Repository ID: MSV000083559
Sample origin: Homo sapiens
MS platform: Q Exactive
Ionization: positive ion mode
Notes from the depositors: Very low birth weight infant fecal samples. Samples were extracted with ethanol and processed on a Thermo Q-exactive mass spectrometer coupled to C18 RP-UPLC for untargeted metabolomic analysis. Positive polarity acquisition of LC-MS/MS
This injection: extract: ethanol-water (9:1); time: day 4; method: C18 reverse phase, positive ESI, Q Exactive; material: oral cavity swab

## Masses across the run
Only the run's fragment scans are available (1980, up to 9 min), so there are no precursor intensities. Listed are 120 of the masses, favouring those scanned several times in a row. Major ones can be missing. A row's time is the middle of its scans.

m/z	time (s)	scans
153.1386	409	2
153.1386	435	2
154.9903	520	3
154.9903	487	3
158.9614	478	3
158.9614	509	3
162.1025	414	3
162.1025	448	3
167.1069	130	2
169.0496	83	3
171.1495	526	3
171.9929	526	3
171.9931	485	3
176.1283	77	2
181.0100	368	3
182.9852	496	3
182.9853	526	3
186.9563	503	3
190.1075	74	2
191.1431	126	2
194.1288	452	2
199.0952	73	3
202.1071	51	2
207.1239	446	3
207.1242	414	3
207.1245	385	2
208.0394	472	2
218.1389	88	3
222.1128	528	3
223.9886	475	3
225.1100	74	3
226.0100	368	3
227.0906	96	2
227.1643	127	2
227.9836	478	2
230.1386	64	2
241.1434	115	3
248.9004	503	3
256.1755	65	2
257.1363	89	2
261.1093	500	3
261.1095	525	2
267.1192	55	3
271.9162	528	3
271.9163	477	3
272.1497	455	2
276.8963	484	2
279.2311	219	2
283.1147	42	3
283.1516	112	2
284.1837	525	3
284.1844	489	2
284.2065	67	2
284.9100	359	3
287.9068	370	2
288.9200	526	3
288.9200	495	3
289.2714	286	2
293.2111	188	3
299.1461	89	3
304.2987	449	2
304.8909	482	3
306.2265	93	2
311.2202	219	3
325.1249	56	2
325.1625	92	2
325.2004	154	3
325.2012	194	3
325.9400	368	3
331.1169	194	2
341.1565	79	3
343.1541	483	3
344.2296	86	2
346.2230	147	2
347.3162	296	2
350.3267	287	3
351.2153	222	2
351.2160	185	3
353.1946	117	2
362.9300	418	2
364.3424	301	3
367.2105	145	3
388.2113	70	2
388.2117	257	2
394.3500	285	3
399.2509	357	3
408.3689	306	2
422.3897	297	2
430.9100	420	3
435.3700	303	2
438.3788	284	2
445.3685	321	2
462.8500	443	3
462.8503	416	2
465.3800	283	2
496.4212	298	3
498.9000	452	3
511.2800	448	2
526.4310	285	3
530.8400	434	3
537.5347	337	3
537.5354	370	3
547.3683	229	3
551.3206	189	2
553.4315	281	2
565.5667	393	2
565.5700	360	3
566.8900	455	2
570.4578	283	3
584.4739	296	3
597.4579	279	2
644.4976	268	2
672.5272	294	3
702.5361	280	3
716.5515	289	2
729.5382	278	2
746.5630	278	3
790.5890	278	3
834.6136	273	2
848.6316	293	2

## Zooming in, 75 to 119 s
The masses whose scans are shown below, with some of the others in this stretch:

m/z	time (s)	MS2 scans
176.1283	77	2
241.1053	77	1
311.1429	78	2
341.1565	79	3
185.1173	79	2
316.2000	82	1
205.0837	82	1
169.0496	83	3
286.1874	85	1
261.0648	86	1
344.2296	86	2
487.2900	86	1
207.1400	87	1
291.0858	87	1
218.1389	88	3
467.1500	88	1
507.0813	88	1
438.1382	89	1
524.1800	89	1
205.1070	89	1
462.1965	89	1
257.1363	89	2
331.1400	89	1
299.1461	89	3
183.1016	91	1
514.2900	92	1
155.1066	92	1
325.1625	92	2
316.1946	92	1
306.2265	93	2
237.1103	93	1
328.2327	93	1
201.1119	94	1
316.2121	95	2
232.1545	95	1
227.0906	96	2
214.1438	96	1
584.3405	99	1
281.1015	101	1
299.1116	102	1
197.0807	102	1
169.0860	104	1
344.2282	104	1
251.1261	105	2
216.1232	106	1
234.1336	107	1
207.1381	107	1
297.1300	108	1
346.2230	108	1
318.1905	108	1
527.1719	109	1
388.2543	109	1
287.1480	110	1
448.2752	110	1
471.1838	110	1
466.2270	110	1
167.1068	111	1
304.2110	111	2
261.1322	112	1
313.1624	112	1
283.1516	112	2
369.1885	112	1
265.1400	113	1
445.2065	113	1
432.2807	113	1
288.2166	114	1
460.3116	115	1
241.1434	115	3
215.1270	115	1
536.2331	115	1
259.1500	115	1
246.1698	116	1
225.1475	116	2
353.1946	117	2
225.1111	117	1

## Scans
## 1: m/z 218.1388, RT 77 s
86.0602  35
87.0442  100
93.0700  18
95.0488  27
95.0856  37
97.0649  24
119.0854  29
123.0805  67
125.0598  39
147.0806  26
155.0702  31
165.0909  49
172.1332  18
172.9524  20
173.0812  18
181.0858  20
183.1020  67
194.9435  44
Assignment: Ion formula C10H20NO4+; adduct and structure open.
Assigned peaks: m/z 87.0442 C4H7O2+ | m/z 93.0700 C7H9+ | m/z 95.0488 C6H7O+ | m/z 95.0856 C7H11+ | m/z 97.0649 C6H9O+ | m/z 119.0854 C9H11+ | m/z 123.0805 C8H11O+ | m/z 125.0598 C7H9O2+ | m/z 147.0806 C10H11O+ | m/z 155.0702 C8H11O3+ | m/z 165.0909 C10H13O2+ (2 H2O + NH3 lost) | m/z 172.1332 C9H18NO2+ (CH2O2 lost) | m/z 173.0812 C8H13O4+ (C2H7N lost) | m/z 183.1020 C10H15O3+ (H2O + NH3 lost)

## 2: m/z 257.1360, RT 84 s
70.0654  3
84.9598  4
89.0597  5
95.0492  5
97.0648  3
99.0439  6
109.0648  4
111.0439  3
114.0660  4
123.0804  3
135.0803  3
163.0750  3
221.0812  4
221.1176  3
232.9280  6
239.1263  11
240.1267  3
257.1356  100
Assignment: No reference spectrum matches. Formula: undetermined. Mass differences fit H2O to 239.1263. Fragments with one fitting formula: 114.0660 C4H8N3O+, 89.0597 C4H9O2+, 70.0654 C4H8N+.

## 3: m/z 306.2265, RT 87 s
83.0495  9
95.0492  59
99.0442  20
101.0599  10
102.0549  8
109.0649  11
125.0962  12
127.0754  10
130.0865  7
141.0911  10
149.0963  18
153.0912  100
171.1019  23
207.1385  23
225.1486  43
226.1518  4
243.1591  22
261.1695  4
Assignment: Best ion formula, uncertain: C15H32NO5+.
Assigned peaks: m/z 83.0495 C5H7O+ | m/z 95.0492 C6H7O+ | m/z 99.0442 C5H7O2+ | m/z 101.0599 C5H9O2+ | m/z 109.0649 C7H9O+ | m/z 125.0962 C8H13O+ | m/z 127.0754 C7H11O2+ | m/z 141.0911 C8H13O2+ | m/z 149.0963 C10H13O+ | m/z 153.0912 C9H13O2+ | m/z 207.1385 C13H19O2+ | m/z 225.1486 C13H21O3+ | m/z 243.1591 C13H23O4+ | m/z 261.1695 C13H25O5+ (C2H7N lost)

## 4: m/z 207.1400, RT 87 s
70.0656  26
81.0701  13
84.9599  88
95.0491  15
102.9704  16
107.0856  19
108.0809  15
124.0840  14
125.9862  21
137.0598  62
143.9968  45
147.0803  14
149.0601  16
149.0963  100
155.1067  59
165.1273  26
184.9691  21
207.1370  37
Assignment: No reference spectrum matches. Formula: undetermined. Fragments with one fitting formula: 107.0856 C8H11+, 81.0701 C6H9+.

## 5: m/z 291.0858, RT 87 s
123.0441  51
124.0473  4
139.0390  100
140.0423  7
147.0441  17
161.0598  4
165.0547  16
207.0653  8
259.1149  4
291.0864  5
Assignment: Level 2: epicatechin | C15H14O6 | [M+H]+ | Oc1cc(O)c2c(c1)OC(c1ccc(O)c(O)c1)C(O)C2 The isomer 3`,4,4`,5,7-Pentahydroxyflavan (Oc1cc(O)c2c(c1)OC(c1ccc(O)c(O)c1)CC2O) fits about as well.
Assigned peaks: m/z 123.0441 C7H7O2+ | m/z 139.0390 C7H7O3+ | m/z 147.0441 C9H7O2+ | m/z 161.0598 C10H9O2+ | m/z 165.0547 C9H9O3+ | m/z 207.0653 C11H11O4+ (C4H4O2 lost) | m/z 291.0864 C15H15O6+ (precursor)

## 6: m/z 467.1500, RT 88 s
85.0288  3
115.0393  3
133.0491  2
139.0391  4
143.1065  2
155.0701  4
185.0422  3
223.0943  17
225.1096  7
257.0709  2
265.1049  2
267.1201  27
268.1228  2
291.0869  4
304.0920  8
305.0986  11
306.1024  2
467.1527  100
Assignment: Best ion formula, uncertain: C20H28NaO11+. This scan alone may not settle the call.
Candidates for C20H28O11 [M+Na]+, with the chance of each: C=CC1C(OC2OC(CO)C(O)C(O)C2O)OC=C(C(=O)OC)C1C=CCC(=O)OC, p=0.10 | not listed, p=0.90
Assigned peaks: m/z 85.0288 C4H5O2+ | m/z 115.0393 C5H7O3+ | m/z 133.0491 C5H9O4+ | m/z 139.0391 C7H7O3+ | m/z 143.1065 C8H15O2+ | m/z 155.0701 C8H11O3+ | m/z 185.0422 C6H10NaO5+ | m/z 223.0943 C10H16NaO4+ | m/z 225.1096 C10H18NaO4+ | m/z 265.1049 C12H18NaO5+ | m/z 267.1201 C12H20NaO5+ | m/z 291.0869 C15H15O6+ | m/z 304.0920 C14H17NaO6+• | m/z 305.0986 C14H18NaO6+ | m/z 467.1527 C20H28NaO11+ (precursor)

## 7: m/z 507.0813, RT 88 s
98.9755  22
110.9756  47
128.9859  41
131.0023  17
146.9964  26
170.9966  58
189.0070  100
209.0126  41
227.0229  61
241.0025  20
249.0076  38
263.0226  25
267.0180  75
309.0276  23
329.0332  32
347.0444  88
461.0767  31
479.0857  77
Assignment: Reads as metal adduct ion.

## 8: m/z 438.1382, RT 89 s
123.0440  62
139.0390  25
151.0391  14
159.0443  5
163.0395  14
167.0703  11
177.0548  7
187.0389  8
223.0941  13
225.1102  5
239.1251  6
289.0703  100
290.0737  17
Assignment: C20H24NO10+; most likely C20H20O10 as [M+NH4]+. No structure assigned.
Assigned peaks: m/z 123.0440 C7H7O2+ | m/z 139.0390 C7H7O3+ | m/z 151.0391 C8H7O3+ | m/z 159.0443 C10H7O2+ | m/z 163.0395 C9H7O3+ | m/z 167.0703 C9H11O3+ | m/z 177.0548 C10H9O3+ | m/z 187.0389 C11H7O3+ | m/z 289.0703 C15H13O6+

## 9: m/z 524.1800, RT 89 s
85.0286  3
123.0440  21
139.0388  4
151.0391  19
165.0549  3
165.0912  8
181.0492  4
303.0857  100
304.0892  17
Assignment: C24H30NO12+; most likely C24H26O12 as [M+NH4]+. No structure assigned.
Assigned peaks: m/z 123.0440 C7H7O2+ | m/z 139.0388 C7H7O3+ | m/z 151.0391 C8H7O3+ | m/z 165.0912 C10H13O2+ | m/z 181.0492 C9H9O4+ | m/z 303.0857 C16H15O6+

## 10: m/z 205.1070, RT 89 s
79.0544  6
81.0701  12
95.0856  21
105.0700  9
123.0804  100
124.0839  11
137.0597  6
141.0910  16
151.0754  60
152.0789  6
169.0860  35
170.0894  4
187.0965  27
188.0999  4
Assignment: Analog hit: Hydroxysebacic acid | O=C(O)CCCCCCC(O)CC(=O)O | [M+H]+ | delta -14.0157 | -CH2. That gives C9H16O5 ([M+H]+). Treat the relationship as a lead only.
Assigned peaks: m/z 79.0544 C6H7+ | m/z 81.0701 C6H9+ | m/z 95.0856 C7H11+ | m/z 105.0700 C8H9+ | m/z 123.0804 C8H11O+ | m/z 141.0910 C8H13O2+ (CH2O2 + H2O lost) | m/z 151.0754 C9H11O2+ (3 H2O lost) | m/z 169.0860 C9H13O3+ (2 H2O lost) | m/z 187.0965 C9H15O4+ (H2O lost)

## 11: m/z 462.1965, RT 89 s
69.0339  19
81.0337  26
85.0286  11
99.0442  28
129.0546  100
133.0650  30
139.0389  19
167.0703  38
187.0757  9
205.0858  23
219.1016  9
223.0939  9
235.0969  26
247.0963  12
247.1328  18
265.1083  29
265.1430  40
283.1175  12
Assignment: C20H32NO11+; most likely C20H28O11 as [M+NH4]+. No structure assigned.
Assigned peaks: m/z 69.0339 C4H5O+ | m/z 81.0337 C5H5O+ | m/z 85.0286 C4H5O2+ | m/z 99.0442 C5H7O2+ | m/z 129.0546 C6H9O3+ | m/z 133.0650 C9H9O+ | m/z 139.0389 C7H7O3+ | m/z 167.0703 C9H11O3+ | m/z 187.0757 C12H11O2+ | m/z 205.0858 C12H13O3+ | m/z 219.1016 C13H15O3+ | m/z 235.0969 C13H15O4+ | m/z 247.0963 C14H15O4+ | m/z 247.1328 C15H19O3+ | m/z 265.1083 C14H17O5+ | m/z 265.1430 C15H21O4+ | m/z 283.1175 C14H19O6+

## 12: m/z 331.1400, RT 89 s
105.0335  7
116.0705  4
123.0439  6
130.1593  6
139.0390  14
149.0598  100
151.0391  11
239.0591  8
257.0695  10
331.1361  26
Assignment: Best ion formula, uncertain: C15H23O8+.
Candidates for C15H22O8 [M+H]+, with the chance of each: O=C(OCCOCC(O)C(O)C(O)C(O)CO)c1ccccc1 (in silico), p=0.15 | not listed, p=0.85
Assigned peaks: m/z 105.0335 C7H5O+ | m/z 123.0439 C7H7O2+ | m/z 139.0390 C7H7O3+ | m/z 149.0598 C9H9O2+ | m/z 151.0391 C8H7O3+ | m/z 331.1361 C15H23O8+ (precursor)

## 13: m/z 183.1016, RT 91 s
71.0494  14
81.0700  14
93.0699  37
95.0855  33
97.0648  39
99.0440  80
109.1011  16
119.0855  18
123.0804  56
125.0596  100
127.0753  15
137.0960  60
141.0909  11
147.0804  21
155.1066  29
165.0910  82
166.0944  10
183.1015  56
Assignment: Ion formula C10H15O3+; adduct and structure open.
Assigned peaks: m/z 71.0494 C4H7O+ | m/z 81.0700 C6H9+ | m/z 93.0699 C7H9+ (C3H6O3 lost) | m/z 95.0855 C7H11+ (C3H4O3 lost) | m/z 97.0648 C6H9O+ (C4H6O2 lost) | m/z 99.0440 C5H7O2+ (C5H8O lost) | m/z 109.1011 C8H13+ (C2H2O3 lost) | m/z 119.0855 C9H11+ (CH2O2 + H2O lost) | m/z 123.0804 C8H11O+ (C2H4O2 lost) | m/z 125.0596 C7H9O2+ (C3H6O lost) | m/z 127.0753 C7H11O2+ (C3H4O lost) | m/z 137.0960 C9H13O+ (CH2O2 lost) | m/z 141.0909 C8H13O2+ (C2H2O lost) | m/z 147.0804 C10H11O+ (2 H2O lost) | m/z 155.1066 C9H15O2+ (CO lost) | m/z 165.0910 C10H13O2+ (H2O lost) | m/z 183.1015 C10H15O3+ (precursor)

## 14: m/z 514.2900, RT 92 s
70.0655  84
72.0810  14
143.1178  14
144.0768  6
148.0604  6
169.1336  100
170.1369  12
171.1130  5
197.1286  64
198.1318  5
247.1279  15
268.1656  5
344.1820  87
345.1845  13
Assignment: C23H40N5O8+; most likely C23H39N5O8 as [M+H]+. No structure assigned.
Assigned peaks: m/z 70.0655 C4H8N+ | m/z 72.0810 C4H10N+ | m/z 143.1178 C7H15N2O+ | m/z 144.0768 C5H10N3O2+ | m/z 148.0604 C5H10NO4+ | m/z 169.1336 C9H17N2O+ | m/z 171.1130 C8H15N2O2+ | m/z 197.1286 C10H17N2O2+ | m/z 268.1656 C13H22N3O3+ | m/z 344.1820 C15H26N3O6+

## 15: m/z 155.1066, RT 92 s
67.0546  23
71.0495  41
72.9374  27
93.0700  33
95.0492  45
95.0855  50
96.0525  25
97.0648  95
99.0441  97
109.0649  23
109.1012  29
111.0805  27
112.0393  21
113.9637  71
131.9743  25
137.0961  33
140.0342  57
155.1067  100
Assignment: Ion formula C9H15O2+; adduct and structure open. May be an in-source fragment.
Assigned peaks: m/z 67.0546 C5H7+ (C4H8O2 lost) | m/z 71.0495 C4H7O+ (C5H8O lost) | m/z 93.0700 C7H9+ (C2H6O2 lost) | m/z 95.0492 C6H7O+ (C3H8O lost) | m/z 95.0855 C7H11+ (C2H4O2 lost) | m/z 97.0648 C6H9O+ (C3H6O lost) | m/z 99.0441 C5H7O2+ (C4H8 lost) | m/z 109.0649 C7H9O+ (C2H6O lost) | m/z 109.1012 C8H13+ (CH2O2 lost) | m/z 111.0805 C7H11O+ (C2H4O lost) | m/z 137.0961 C9H13O+ (H2O lost) | m/z 155.1067 C9H15O2+ (precursor)

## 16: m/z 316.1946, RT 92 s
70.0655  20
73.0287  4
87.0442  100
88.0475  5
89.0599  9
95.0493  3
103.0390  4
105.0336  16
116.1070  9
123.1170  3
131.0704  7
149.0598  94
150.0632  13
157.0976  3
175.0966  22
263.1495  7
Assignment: Best ion formula, uncertain: C16H30NO3S+. The call may need more than this one scan.
Assigned peaks: m/z 70.0655 C4H8N+ | m/z 87.0442 C4H7O2+ | m/z 103.0390 C4H7O3+ | m/z 105.0336 C7H5O+ | m/z 116.1070 C6H14NO+ | m/z 131.0704 C6H11O3+ | m/z 149.0598 C9H9O2+

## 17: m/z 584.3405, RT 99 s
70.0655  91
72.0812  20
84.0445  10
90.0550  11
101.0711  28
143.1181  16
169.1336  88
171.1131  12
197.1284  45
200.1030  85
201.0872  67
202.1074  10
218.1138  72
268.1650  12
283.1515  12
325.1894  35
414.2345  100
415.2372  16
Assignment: C26H46N7O8+; most likely C26H45N7O8 as [M+H]+. No structure assigned.
Assigned peaks: m/z 70.0655 C4H8N+ | m/z 72.0812 C4H10N+ | m/z 84.0445 C4H6NO+ | m/z 90.0550 C3H8NO2+ | m/z 101.0711 C4H9N2O+ | m/z 143.1181 C7H15N2O+ | m/z 169.1336 C9H17N2O+ | m/z 171.1131 C8H15N2O2+ | m/z 197.1284 C10H17N2O2+ | m/z 200.1030 C8H14N3O3+ | m/z 268.1650 C13H22N3O3+ | m/z 325.1894 C17H27NO5+• | m/z 414.2345 C18H32N5O6+

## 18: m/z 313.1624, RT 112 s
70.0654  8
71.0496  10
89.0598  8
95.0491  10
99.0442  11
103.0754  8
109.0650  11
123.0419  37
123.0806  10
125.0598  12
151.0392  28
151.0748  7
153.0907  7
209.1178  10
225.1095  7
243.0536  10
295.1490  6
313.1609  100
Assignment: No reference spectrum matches. Formula: undetermined. Fragments with one fitting formula: 89.0598 C4H9O2+, 71.0496 C4H7O+, 70.0654 C4H8N+.

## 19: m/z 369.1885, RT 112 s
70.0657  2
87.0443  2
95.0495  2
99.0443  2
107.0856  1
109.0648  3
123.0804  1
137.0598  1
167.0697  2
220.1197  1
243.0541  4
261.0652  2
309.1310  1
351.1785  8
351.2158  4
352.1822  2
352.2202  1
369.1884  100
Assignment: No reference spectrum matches. Formula: undetermined. Mass differences fit H2O to 351.1785. Fragments with one fitting formula: 107.0856 C8H11+, 99.0443 C5H7O2+, 95.0495 C6H7O+, 87.0443 C4H7O2+, 70.0657 C4H8N+.

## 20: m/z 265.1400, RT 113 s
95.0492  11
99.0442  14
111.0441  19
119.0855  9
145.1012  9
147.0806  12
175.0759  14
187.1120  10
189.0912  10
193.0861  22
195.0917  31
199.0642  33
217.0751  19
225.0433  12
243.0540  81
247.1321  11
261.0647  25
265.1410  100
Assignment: Best ion formula, uncertain: C13H22NaO4+. This ion alone may not settle the call.

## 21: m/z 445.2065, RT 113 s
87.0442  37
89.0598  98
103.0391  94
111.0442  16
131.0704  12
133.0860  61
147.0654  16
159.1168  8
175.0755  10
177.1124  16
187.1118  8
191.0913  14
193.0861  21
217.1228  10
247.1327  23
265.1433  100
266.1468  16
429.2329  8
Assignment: [M+H]+ of C21H32O10; a weak lead is dihydrophaseic acid 4-O-glucoside, CC(C=CC1(O)C2(C)COC1(C)CC(OC1OC(CO)C(O)C(O)C1O)C2)=CC(=O)O or something close to it.
Candidates for C21H32O10 [M+H]+, with the chance of each: dihydrophaseic acid 4-O-glucoside, CC(C=CC1(O)C2(C)COC1(C)CC(OC1OC(CO)C(O)C(O)C1O)C2)=CC(=O)O, p=0.27 | not listed, p=0.73
Assigned peaks: m/z 87.0442 C4H7O2+ | m/z 89.0598 C4H9O2+ | m/z 103.0391 C4H7O3+ | m/z 111.0442 C6H7O2+ | m/z 131.0704 C6H11O3+ | m/z 133.0860 C6H13O3+ | m/z 147.0654 C6H11O4+ | m/z 159.1168 C12H15+ | m/z 175.0755 C11H11O2+ | m/z 177.1124 C8H17O4+ | m/z 187.1118 C13H15O+ | m/z 191.0913 C8H15O5+ | m/z 193.0861 C11H13O3+ | m/z 217.1228 C14H17O2+ | m/z 247.1327 C15H19O3+ | m/z 265.1433 C15H21O4+

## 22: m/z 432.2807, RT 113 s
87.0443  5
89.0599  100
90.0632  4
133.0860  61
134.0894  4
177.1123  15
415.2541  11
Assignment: Likely Nonaethylene glycol, OCCOCCOCCOCCOCCOCCOCCOCCOCCO (C18H38O10, [M+NH4]+).
Candidates for C18H38O10 [M+NH4]+, with the chance of each: Nonaethylene glycol, OCCOCCOCCOCCOCCOCCOCCOCCOCCO, p=0.88 | not listed, p=0.12
Assigned peaks: m/z 87.0443 C4H7O2+ | m/z 89.0599 C4H9O2+ (piece *CCOCCO) | m/z 133.0860 C6H13O3+ (piece *CCOCCOCCO) | m/z 177.1123 C8H17O4+ (piece *CCOCCOCCOCCO) | m/z 415.2541 C18H39O10+ (NH3 lost)

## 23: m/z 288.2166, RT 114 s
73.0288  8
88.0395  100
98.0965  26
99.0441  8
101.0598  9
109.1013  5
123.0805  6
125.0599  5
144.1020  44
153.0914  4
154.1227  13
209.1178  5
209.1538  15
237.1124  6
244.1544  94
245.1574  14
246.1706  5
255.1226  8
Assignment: Best ion formula, uncertain: C15H30NO4+. This scan alone may not settle the call.
Assigned peaks: m/z 73.0288 C3H5O2+ | m/z 99.0441 C5H7O2+ | m/z 101.0598 C5H9O2+ | m/z 109.1013 C8H13+ | m/z 123.0805 C8H11O+ | m/z 125.0599 C7H9O2+ | m/z 153.0914 C9H13O2+ | m/z 154.1227 C9H16NO+ | m/z 209.1538 C13H21O2+ | m/z 244.1544 C12H22NO4+ (C3H8 lost) | m/z 246.1706 C12H24NO4+ (C3H6 lost)

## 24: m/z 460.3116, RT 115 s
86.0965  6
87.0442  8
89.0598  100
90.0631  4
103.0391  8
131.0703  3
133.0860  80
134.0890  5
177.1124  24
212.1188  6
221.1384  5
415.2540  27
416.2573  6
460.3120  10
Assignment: Tentatively PEG-10EO, CCOCCOCCOCCOCCOCCOCCOCCOCCOCCO (C20H42O10, [M+NH4]+). Class: Organooxygen compounds.
Candidates for C20H42O10 [M+NH4]+, with the chance of each: PEG-10EO, CCOCCOCCOCCOCCOCCOCCOCCOCCOCCO, p=0.55 | not listed, p=0.45
Assigned peaks: m/z 87.0442 C4H7O2+ | m/z 89.0598 C4H9O2+ | m/z 103.0391 C4H7O3+ | m/z 133.0860 C6H13O3+ | m/z 177.1124 C8H17O4+ | m/z 221.1384 C10H21O5+ | m/z 415.2540 C18H39O10+ (C2H7N lost) | m/z 460.3120 C20H46NO10+ (precursor)

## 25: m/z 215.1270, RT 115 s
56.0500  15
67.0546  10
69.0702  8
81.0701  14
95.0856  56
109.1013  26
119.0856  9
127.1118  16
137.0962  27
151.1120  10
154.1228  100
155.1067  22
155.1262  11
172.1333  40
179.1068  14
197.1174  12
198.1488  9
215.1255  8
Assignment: Best ion formula, uncertain: C11H19O4+.
Assigned peaks: m/z 67.0546 C5H7+ | m/z 69.0702 C5H9+ | m/z 81.0701 C6H9+ | m/z 95.0856 C7H11+ | m/z 109.1013 C8H13+ | m/z 119.0856 C9H11+ | m/z 127.1118 C8H15O+ (C3H4O3 lost) | m/z 137.0962 C9H13O+ (C2H6O3 lost) | m/z 151.1120 C10H15O+ (CH2O2 + H2O lost) | m/z 155.1067 C9H15O2+ (C2H4O2 lost) | m/z 179.1068 C11H15O2+ (2 H2O lost) | m/z 197.1174 C11H17O3+ (H2O lost) | m/z 215.1255 C11H19O4+ (precursor)

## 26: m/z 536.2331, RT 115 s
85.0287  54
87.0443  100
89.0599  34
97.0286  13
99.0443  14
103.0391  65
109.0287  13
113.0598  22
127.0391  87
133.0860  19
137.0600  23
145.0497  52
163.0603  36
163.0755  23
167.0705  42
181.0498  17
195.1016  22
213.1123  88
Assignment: C23H38NO13+; most likely C23H34O13 as [M+NH4]+. No structure assigned.
Assigned peaks: m/z 85.0287 C4H5O2+ | m/z 87.0443 C4H7O2+ | m/z 89.0599 C4H9O2+ | m/z 97.0286 C5H5O2+ | m/z 99.0443 C5H7O2+ | m/z 103.0391 C4H7O3+ | m/z 109.0287 C6H5O2+ | m/z 113.0598 C6H9O2+ | m/z 127.0391 C6H7O3+ | m/z 133.0860 C6H13O3+ | m/z 137.0600 C8H9O2+ | m/z 145.0497 C6H9O4+ | m/z 163.0603 C6H11O5+ | m/z 163.0755 C10H11O2+ | m/z 167.0705 C9H11O3+ | m/z 181.0498 C9H9O4+ | m/z 195.1016 C11H15O3+ | m/z 213.1123 C11H17O4+

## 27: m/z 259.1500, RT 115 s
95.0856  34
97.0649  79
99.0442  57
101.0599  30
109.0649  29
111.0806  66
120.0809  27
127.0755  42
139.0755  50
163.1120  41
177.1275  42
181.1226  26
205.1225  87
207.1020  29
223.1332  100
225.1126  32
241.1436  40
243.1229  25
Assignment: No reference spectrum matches. Formula: undetermined. Fragments with one fitting formula: 95.0856 C7H11+.

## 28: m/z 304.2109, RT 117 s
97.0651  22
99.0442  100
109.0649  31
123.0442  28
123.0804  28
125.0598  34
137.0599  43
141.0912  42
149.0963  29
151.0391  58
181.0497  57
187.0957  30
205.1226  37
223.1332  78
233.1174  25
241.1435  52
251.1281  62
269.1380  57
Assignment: Best ion formula, uncertain: C15H30NO5+. This ion alone may not settle the call.
Assigned peaks: m/z 97.0651 C6H9O+ | m/z 99.0442 C5H7O2+ | m/z 109.0649 C7H9O+ | m/z 123.0442 C7H7O2+ | m/z 123.0804 C8H11O+ | m/z 125.0598 C7H9O2+ | m/z 137.0599 C8H9O2+ | m/z 141.0912 C8H13O2+ | m/z 149.0963 C10H13O+ | m/z 151.0391 C8H7O3+ | m/z 187.0957 C9H15O4+ | m/z 205.1226 C13H17O2+ | m/z 223.1332 C13H19O3+ | m/z 241.1435 C13H21O4+

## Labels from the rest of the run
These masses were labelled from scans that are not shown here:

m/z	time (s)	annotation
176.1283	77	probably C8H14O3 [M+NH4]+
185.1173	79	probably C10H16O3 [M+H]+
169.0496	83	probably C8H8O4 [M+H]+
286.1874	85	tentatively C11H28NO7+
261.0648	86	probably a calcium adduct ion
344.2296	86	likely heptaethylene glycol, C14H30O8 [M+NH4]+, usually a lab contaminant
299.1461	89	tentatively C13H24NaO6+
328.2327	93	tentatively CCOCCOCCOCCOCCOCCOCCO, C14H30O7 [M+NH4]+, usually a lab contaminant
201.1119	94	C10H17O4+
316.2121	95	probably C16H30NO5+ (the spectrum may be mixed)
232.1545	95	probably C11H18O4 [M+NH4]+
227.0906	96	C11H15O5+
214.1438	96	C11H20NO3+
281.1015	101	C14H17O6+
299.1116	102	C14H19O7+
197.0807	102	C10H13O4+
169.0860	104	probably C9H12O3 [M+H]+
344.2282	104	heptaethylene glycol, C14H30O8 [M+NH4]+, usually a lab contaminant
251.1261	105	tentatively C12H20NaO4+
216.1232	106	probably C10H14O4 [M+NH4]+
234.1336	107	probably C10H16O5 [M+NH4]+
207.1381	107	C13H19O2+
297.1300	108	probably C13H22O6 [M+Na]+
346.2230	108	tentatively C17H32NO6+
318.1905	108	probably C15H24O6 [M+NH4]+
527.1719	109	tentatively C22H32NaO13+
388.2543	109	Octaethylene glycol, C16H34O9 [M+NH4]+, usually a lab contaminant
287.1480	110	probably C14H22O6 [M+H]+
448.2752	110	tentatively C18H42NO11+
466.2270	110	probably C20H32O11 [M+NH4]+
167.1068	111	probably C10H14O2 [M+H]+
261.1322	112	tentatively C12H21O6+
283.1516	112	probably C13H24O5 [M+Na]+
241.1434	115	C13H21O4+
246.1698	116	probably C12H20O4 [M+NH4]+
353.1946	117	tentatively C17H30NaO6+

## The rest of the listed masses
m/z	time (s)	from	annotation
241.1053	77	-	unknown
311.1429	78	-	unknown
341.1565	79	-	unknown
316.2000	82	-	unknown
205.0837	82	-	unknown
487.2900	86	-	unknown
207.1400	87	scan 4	unknown
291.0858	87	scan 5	putatively epicatechin or an isomer, C15H14O6 [M+H]+
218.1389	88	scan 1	C10H20NO4+
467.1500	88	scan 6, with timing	probably [M+Na]+ of the molecule that gives 462.1965 (C20H28O11)
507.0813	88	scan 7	probably a metal adduct ion
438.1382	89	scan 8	probably C20H20O10 [M+NH4]+
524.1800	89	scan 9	probably C24H26O12 [M+NH4]+
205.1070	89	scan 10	probably C9H16O5 [M+H]+
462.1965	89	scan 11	probably C20H28O11 [M+NH4]+
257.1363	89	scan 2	unknown
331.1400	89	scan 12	tentatively C15H23O8+
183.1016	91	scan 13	C10H15O3+
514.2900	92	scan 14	probably C23H39N5O8 [M+H]+
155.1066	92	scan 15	C9H15O2+
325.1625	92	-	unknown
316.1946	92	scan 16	tentatively C16H30NO3S+
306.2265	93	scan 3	tentatively C15H32NO5+
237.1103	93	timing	probably [M+Na]+ of the molecule that gives 232.1545 (C11H18O4)
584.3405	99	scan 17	probably C26H45N7O8 [M+H]+
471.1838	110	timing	probably [M+Na]+ of the molecule that gives 466.2270 (C20H32O11)
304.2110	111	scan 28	tentatively C15H30NO5+
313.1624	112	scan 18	unknown
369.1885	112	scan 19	unknown
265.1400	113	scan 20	tentatively C13H22NaO4+
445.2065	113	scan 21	tentatively dihydrophaseic acid 4-O-glucoside or an isomer, C21H32O10 [M+H]+
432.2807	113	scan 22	likely Nonaethylene glycol, C18H38O10 [M+NH4]+, usually a lab contaminant
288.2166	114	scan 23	tentatively C15H30NO4+
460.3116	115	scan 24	tentatively PEG-10EO, C20H42O10 [M+NH4]+, usually a lab contaminant
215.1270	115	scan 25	tentatively C11H19O4+
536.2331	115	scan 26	probably C23H34O13 [M+NH4]+
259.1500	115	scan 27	unknown
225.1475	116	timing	probably [M+H-2H2O]+ of the molecule that gives 283.1516 (C13H24O5)
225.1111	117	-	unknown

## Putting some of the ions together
- At 89 s, 2 masses probably come from one molecule, C20H28O11: 462.1965 [M+NH4]+ and 467.1500 [M+Na]+.
- At 95 s, 2 masses probably come from one molecule, C11H18O4: 232.1545 [M+NH4]+ and 237.1103 [M+Na]+.
- At 110 s, 2 masses probably come from one molecule, C20H32O11: 466.2270 [M+NH4]+ and 471.1838 [M+Na]+.
- At 112 s, 2 masses probably come from one molecule, C13H24O5: 283.1516 [M+Na]+ and 225.1475 [M+H-2H2O]+.